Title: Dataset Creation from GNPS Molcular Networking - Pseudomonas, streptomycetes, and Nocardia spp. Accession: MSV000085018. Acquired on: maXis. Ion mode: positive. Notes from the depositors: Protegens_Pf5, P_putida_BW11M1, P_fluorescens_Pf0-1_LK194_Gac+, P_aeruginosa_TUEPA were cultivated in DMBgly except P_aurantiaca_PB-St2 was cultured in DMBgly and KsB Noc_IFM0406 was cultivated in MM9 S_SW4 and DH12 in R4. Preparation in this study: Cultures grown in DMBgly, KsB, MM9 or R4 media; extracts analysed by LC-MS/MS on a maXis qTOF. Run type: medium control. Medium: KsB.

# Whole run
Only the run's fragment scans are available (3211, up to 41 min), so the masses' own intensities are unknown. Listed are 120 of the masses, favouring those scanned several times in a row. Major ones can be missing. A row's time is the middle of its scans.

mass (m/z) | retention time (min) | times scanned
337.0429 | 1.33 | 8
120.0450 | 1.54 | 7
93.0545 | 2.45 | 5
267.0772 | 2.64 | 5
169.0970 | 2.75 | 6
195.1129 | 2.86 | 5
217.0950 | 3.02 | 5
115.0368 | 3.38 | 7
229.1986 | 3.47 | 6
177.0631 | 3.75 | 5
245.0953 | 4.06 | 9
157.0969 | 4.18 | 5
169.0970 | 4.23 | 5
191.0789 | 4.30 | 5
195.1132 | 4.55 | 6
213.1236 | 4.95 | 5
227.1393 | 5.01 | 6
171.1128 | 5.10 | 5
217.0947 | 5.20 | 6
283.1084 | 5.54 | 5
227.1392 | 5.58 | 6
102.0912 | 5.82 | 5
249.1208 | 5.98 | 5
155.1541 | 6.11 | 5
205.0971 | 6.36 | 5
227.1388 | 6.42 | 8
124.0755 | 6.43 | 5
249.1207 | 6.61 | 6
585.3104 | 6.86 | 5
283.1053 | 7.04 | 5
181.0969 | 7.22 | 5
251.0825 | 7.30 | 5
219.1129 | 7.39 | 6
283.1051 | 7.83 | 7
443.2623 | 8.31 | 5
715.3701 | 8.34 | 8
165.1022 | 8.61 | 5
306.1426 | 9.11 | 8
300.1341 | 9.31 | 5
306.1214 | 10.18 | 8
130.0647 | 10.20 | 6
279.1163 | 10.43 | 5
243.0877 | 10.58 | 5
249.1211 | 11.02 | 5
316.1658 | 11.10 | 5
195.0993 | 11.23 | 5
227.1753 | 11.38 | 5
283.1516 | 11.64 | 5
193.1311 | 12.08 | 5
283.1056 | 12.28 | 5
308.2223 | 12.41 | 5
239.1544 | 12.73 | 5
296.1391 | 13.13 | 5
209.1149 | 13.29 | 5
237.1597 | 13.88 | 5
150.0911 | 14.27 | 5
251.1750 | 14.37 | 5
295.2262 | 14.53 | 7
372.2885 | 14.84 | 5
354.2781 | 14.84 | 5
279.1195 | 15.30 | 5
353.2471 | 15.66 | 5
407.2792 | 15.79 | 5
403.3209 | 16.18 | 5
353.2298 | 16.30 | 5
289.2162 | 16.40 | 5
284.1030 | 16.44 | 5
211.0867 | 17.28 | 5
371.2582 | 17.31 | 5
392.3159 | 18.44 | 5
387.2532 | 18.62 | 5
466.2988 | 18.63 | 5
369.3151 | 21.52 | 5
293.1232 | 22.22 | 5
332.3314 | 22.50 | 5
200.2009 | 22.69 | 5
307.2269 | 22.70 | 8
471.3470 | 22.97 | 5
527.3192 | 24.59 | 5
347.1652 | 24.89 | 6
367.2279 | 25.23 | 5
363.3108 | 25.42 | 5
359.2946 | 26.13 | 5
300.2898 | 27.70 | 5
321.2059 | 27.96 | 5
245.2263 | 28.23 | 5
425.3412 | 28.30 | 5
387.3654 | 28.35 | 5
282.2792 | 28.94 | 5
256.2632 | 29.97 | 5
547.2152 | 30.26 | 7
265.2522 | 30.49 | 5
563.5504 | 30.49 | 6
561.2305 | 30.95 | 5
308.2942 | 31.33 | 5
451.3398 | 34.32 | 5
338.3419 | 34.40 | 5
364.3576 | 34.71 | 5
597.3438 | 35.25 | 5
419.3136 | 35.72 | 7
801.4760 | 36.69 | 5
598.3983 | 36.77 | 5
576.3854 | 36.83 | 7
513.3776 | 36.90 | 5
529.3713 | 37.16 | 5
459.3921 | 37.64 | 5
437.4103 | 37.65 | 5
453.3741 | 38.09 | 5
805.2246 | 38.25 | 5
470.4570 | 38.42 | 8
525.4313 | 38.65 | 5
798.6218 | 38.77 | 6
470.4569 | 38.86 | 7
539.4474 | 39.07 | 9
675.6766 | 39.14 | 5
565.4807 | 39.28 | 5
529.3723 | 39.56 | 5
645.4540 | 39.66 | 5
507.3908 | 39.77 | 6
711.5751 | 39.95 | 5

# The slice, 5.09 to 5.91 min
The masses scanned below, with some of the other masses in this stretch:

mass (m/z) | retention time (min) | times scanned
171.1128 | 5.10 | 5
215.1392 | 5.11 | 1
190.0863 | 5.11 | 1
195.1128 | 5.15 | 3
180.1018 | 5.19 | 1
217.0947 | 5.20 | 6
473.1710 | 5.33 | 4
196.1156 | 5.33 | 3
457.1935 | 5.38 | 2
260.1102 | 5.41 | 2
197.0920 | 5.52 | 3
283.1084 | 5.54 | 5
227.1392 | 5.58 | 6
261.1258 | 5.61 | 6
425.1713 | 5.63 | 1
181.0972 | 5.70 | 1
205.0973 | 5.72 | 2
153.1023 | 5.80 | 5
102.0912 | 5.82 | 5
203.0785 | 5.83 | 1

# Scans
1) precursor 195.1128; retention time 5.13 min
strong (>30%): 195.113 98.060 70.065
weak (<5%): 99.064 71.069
Ion formula C10H15N2O2+; adduct and structure open. Confidence 1.00.

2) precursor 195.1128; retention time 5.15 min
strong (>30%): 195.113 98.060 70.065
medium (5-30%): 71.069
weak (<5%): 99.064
Peaks explained: 98.060 C5H8NO+, 70.065 C4H8N+. Ion formula C10H15N2O2+; adduct and structure open. Confidence 1.00.

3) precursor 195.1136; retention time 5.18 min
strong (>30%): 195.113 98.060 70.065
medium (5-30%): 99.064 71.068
Assigned product ions: 98.060 C5H8NO+, 70.065 C4H8N+. Ion formula C10H15N2O2+; adduct and structure open. Confidence 1.00.

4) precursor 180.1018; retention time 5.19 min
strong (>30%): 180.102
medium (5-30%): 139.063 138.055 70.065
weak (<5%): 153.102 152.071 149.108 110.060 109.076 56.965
Fragments: 138.055 C7H8NO2+, 110.060 C6H8NO+, 70.065 C4H8N+. Ion C10H14NO2+, likely [M+H]+ of C10H13NO2; structure open. Confidence 0.91.

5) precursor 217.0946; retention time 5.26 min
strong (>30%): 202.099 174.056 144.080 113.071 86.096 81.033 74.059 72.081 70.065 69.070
[M+Na]+ of C10H14N2O2; a weak lead is O=C1C2CCCN2C(=O)C2CCCN12 or something close to it. This ion alone may not settle the call. Confidence 0.61.

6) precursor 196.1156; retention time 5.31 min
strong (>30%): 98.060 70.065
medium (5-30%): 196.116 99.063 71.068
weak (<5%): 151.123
[M+H]+ of C10H14N2O2; a weak lead is O=C1C2CCCN2C(=O)C2CCCN12 or something close to it. The selected precursor is its M+1 isotope peak. Confidence 0.60.

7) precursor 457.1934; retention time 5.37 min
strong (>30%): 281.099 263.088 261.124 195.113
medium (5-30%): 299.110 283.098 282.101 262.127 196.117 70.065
Fragments with one fitting formula: 70.065 C4H8N+. Formula candidates: C19H29N4O9+ 0.09.

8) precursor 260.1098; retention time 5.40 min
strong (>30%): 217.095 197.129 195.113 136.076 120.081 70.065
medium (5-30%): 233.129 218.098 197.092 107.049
Fragments with one fitting formula: 136.076 C8H10NO+, 120.081 C8H10N+, 107.049 C7H7O+, 70.065 C4H8N+.

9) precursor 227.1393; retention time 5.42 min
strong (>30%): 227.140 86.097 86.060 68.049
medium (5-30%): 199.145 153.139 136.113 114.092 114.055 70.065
Assigned product ions: 86.097 C5H12N+, 86.060 C4H8NO+, 68.049 C4H6N+. [M+H]+, C11H18N2O3, C(C(C)C)C1NC(=O)C2CC(O)CN2C1=O, cyclo(L-Leu-L-4-Hyp) [level 2] Stereochemistry is not determined.

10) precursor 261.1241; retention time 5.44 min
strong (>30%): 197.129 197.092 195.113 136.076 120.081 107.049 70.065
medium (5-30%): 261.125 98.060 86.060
Peaks explained: 136.076 C8H10NO+, 107.049 C7H7O+, 70.065 C4H8N+. [M+H]+ of C14H16N2O3: cyclo(tyrosyl-prolyl), O=C1NC(Cc2ccc(O)cc2)C(=O)N2CCCC12, or an isomer much like it. Confidence 0.94. Likely class: Carboxylic acids and derivatives.
Candidates for C14H16N2O3 [M+H]+, with the chance of each: 44% cyclo(tyrosyl-prolyl), O=C1NC(Cc2ccc(O)cc2)C(=O)N2CCCC12 | 56% none of these

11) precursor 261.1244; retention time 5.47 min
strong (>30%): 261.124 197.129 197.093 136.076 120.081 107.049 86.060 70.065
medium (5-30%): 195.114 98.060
Assigned product ions: 136.076 C8H10NO+, 120.081 C8H10N+, 107.049 C7H7O+, 70.065 C4H8N+. [M+H]+ of C14H16N2O3: cyclo(tyrosyl-prolyl), O=C1NC(Cc2ccc(O)cc2)C(=O)N2CCCC12, or an isomer much like it. Confidence 0.95.
Candidates for C14H16N2O3 [M+H]+, with the chance of each: 44% cyclo(tyrosyl-prolyl), O=C1NC(Cc2ccc(O)cc2)C(=O)N2CCCC12 | 56% none of these

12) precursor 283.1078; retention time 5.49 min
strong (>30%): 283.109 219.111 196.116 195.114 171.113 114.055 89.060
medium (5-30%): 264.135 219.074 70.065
Best ion formula, uncertain: C16H15N2O3+. This spectrum alone may not be enough to confirm it.

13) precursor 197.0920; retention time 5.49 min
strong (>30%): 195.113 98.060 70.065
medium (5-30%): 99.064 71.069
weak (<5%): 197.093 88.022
Ion formula C9H13N2O3+; adduct and structure open. Confidence 0.99.

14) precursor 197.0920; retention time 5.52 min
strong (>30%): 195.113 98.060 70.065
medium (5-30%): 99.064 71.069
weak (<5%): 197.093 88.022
Assigned ions: 98.060 C5H8NO+, 70.065 C4H8N+. Ion formula C9H13N2O3+; adduct and structure open. Confidence 0.99.

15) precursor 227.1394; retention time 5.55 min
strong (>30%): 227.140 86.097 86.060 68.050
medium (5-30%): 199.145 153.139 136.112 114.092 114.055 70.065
The precursor loses CO (carbon monoxide) to 199.145. Characteristic ions: 86.097 leucine/isoleucine immonium. cyclo(L-Leu-L-4-Hyp), C11H18N2O3, [M+H]+, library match (level 2). SMILES CC(C)CC1NC(=O)C2CC(O)CN2C1=O Regioisomers cannot be ruled out by MS2.

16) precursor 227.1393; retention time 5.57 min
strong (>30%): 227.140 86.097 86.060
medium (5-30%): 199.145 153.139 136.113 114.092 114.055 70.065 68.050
Fragment formulas: 86.097 C5H12N+, 86.060 C4H8NO+, 68.050 C4H6N+. Neutral formula C11H18N2O3 ([M+H]+); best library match cyclo(L-Leu-L-4-Hyp), SMILES CC(C)CC1NC(=O)C2CC(O)CN2C1=O. Stereochemistry is not determined. Class: Carboxylic acids and derivatives.

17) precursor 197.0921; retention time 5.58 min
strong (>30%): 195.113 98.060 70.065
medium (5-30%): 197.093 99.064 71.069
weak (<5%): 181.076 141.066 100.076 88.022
Fragments: 98.060 C5H8NO+, 70.065 C4H8N+. Ion formula C9H13N2O3+; adduct and structure open. Confidence 0.99.

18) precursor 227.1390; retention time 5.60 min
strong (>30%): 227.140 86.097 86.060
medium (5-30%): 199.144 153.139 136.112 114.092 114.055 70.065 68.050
Assigned ions: 86.097 C5H12N+, 86.060 C4H8NO+, 68.050 C4H6N+. Level 2: cyclo(L-Leu-L-4-Hyp) | C11H18N2O3 | [M+H]+ | CC(C)CC1NC(=O)C2CC(O)CN2C1=O No standard was run, so an isomer is possible.

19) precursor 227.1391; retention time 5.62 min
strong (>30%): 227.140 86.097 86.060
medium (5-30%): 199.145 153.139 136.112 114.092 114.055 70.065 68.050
Fragment formulas: 86.097 C5H12N+, 86.060 C4H8NO+. Neutral formula C11H18N2O3 ([M+H]+); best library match cyclo(L-Leu-L-4-Hyp), SMILES CC(C)CC1NC(=O)C2CC(O)CN2C1=O. No standard was run, so an isomer is possible.

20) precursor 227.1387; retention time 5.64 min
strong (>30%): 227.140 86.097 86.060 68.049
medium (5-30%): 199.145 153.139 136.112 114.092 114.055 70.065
Neutral losses: CO (carbon monoxide) to 199.145. Characteristic ions: 86.097 leucine/isoleucine immonium. C11H18N2O3, seen as [M+H]+. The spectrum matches cyclo(L-Leu-L-4-Hyp), CC(C)CC1NC(=O)C2CC(O)CN2C1=O (MSI level 2). Isomers are not excluded. Class: Carboxylic acids and derivatives.

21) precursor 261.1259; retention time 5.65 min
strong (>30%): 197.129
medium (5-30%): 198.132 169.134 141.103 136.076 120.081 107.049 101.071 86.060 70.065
Formula candidates: C11H21N2O3S+ 0.78. The first would be C11H20N2O3S as [M+H]+. Under C11H21N2O3S+: assigned ions: 197.129 C10H17N2O2+, 169.134 C9H17N2O+, 141.103 C7H13N2O+, 136.076 C8H10NO+, 120.081 C8H10N+, 70.065 C4H8N+.

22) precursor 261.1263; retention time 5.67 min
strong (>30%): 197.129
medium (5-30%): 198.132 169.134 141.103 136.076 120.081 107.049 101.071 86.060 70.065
Formula C11H20N2O3S ([M+H]+), rings plus double bonds: 3. No structure assigned.

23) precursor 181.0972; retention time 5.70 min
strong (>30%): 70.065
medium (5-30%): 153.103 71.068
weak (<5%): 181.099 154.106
Fragments: 153.103 C8H13N2O+, 70.065 C4H8N+. Ion formula C9H13N2O2+; adduct and structure open. Confidence 1.00.

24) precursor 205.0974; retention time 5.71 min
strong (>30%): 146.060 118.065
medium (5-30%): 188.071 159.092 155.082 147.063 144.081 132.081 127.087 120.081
Peaks explained: 146.060 C9H8NO+, 144.081 C10H10N+, 118.065 C8H8N+. Tentative: Tryptophan (C11H12N2O2, [M+H]+), NC(Cc1c[nH]c2ccccc12)C(=O)O, or a close isomer.

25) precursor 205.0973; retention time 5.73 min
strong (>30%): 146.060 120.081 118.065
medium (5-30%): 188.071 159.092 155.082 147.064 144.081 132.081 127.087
Losses from the precursor: NH3 to 188.071, CH2O2 to 159.092. Fragment formulas: 188.071 C11H10NO2+, 146.060 C9H8NO+, 144.081 C10H10N+, 132.081 C9H10N+, 120.081 C8H10N+, 118.065 C8H8N+. Ion C11H13N2O2+, likely [M+H]+ of C11H12N2O2; structure open. Confidence 0.94. Likely class: Indoles and derivatives.

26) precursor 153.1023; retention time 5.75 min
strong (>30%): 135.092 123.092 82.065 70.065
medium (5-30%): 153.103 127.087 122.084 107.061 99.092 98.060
Fragment formulas: 135.092 C8H11N2+, 123.092 C7H11N2+, 82.065 C5H8N+, 70.065 C4H8N+. Ion formula C8H13N2O+; adduct and structure open. Confidence 1.00.

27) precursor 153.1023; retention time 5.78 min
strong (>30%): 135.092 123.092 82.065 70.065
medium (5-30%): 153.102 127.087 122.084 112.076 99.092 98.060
Ion C8H13N2O+, likely [M+H]+ of C8H12N2O; structure open. Confidence 0.99.
Candidates for C8H12N2O [M+H]+, with the chance of each: 11% 2-(5,6-dimethylpyrazin-2-yl)ethanol, Cc1ncc(CCO)nc1C | 7% Cc1cnc(CCO)c(C)n1 (in silico) | 6% 2-(3,6-dimethylpyrazin-2-yl)ethanol, Cc1cnc(C)c(CCO)n1 | 76% none of these

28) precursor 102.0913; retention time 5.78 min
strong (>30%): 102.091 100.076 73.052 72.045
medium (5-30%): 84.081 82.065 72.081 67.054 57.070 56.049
Losses from the precursor: H2O to 84.081. Assigned ions: 84.081 C5H10N+, 72.045 C3H6NO+, 56.049 C3H6N+. Ion formula C5H12NO+; adduct and structure open. Confidence 1.00.

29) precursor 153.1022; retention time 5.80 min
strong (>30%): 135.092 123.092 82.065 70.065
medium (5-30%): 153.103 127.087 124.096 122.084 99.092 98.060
Assigned product ions: 135.092 C8H11N2+, 123.092 C7H11N2+, 82.065 C5H8N+, 70.065 C4H8N+. Ion formula C8H13N2O+; adduct and structure open. Confidence 1.00.

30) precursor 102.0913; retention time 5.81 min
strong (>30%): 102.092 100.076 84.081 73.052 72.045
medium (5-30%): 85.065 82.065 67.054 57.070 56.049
Losses from the precursor: H2O to 84.081, H2O + NH3 to 67.054, CH3NO to 57.070, C2H6O to 56.049. Assigned product ions: 84.081 C5H10N+, 72.045 C3H6NO+, 57.070 C4H9+, 56.049 C3H6N+. Ion formula C5H12NO+; adduct and structure open. Confidence 1.00.

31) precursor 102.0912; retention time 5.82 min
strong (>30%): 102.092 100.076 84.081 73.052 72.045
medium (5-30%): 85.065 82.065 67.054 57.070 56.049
Losses from the precursor: NH3 to 85.065, H2O to 84.081, H2O + NH3 to 67.054, CH3NO to 57.070. Assigned ions: 84.081 C5H10N+, 72.045 C3H6NO+, 67.054 C5H7+. Ion formula C5H12NO+; adduct and structure open. Confidence 1.00.

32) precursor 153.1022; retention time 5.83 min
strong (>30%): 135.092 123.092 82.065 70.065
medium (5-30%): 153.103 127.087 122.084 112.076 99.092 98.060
Fragments: 82.065 C5H8N+, 70.065 C4H8N+. Ion formula C8H13N2O+; adduct and structure open. Confidence 1.00.

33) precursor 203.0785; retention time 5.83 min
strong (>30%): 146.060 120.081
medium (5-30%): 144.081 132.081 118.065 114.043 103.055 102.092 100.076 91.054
Fragments with one fitting formula: 144.081 C10H10N+, 132.081 C9H10N+, 120.081 C8H10N+, 118.065 C8H8N+, 91.054 C7H7+.

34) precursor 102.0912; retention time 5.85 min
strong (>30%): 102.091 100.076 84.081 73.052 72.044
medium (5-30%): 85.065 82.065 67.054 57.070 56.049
Assigned ions: 84.081 C5H10N+, 72.044 C3H6NO+. Ion formula C5H12NO+; adduct and structure open. Confidence 1.00.

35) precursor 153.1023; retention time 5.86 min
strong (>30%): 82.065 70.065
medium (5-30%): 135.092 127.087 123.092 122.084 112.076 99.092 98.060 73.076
Peaks explained: 135.092 C8H11N2+, 127.087 C6H11N2O+, 123.092 C7H11N2+, 98.060 C5H8NO+, 82.065 C5H8N+, 70.065 C4H8N+. Ion formula C8H13N2O+; adduct and structure open. Confidence 1.00.

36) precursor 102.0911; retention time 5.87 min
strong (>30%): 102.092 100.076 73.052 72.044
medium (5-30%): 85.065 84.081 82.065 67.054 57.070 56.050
Ion formula C5H12NO+; adduct and structure open. Confidence 1.00.

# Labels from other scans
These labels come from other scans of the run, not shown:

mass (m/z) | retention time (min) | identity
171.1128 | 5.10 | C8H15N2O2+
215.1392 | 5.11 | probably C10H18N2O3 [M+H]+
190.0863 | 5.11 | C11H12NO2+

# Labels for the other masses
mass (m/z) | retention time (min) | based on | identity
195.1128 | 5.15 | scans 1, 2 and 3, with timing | probably [M+H]+ of the molecule that gives 217.0947 (tentatively O=C1C2CCCN2C(=O)C2CCCN12 or an isomer)
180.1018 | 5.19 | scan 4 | probably C10H13NO2 [M+H]+
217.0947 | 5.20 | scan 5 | tentatively O=C1C2CCCN2C(=O)C2CCCN12 or an isomer, C10H14N2O2 [M+Na]+
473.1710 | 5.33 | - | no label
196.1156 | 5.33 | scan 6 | perhaps an isotope peak of C10H15N2O2+
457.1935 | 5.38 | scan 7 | no label
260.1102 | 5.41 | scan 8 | no label
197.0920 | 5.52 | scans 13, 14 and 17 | C9H13N2O3+
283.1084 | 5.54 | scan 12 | tentatively C16H15N2O3+
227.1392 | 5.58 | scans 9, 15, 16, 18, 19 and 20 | putatively cyclo(L-Leu-L-4-Hyp) or an isomer, C11H18N2O3 [M+H]+
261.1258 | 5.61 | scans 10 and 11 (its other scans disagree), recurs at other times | cyclo(tyrosyl-prolyl) or an isomer, C14H16N2O3 [M+H]+ (perhaps background, or a peak's tail)
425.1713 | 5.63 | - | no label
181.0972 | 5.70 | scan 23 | C9H13N2O2+
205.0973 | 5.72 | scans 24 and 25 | tentatively Tryptophan or an isomer, C11H12N2O2 [M+H]+
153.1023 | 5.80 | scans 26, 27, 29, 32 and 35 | probably C8H12N2O [M+H]+
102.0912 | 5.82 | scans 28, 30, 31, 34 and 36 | C5H12NO+
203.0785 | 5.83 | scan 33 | no label

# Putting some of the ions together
- At 5.20 min, 2 masses probably come from one molecule, tentatively O=C1C2CCCN2C(=O)C2CCCN12 or an isomer (C10H14N2O2): 217.0947 [M+Na]+ and 195.1128 [M+H]+.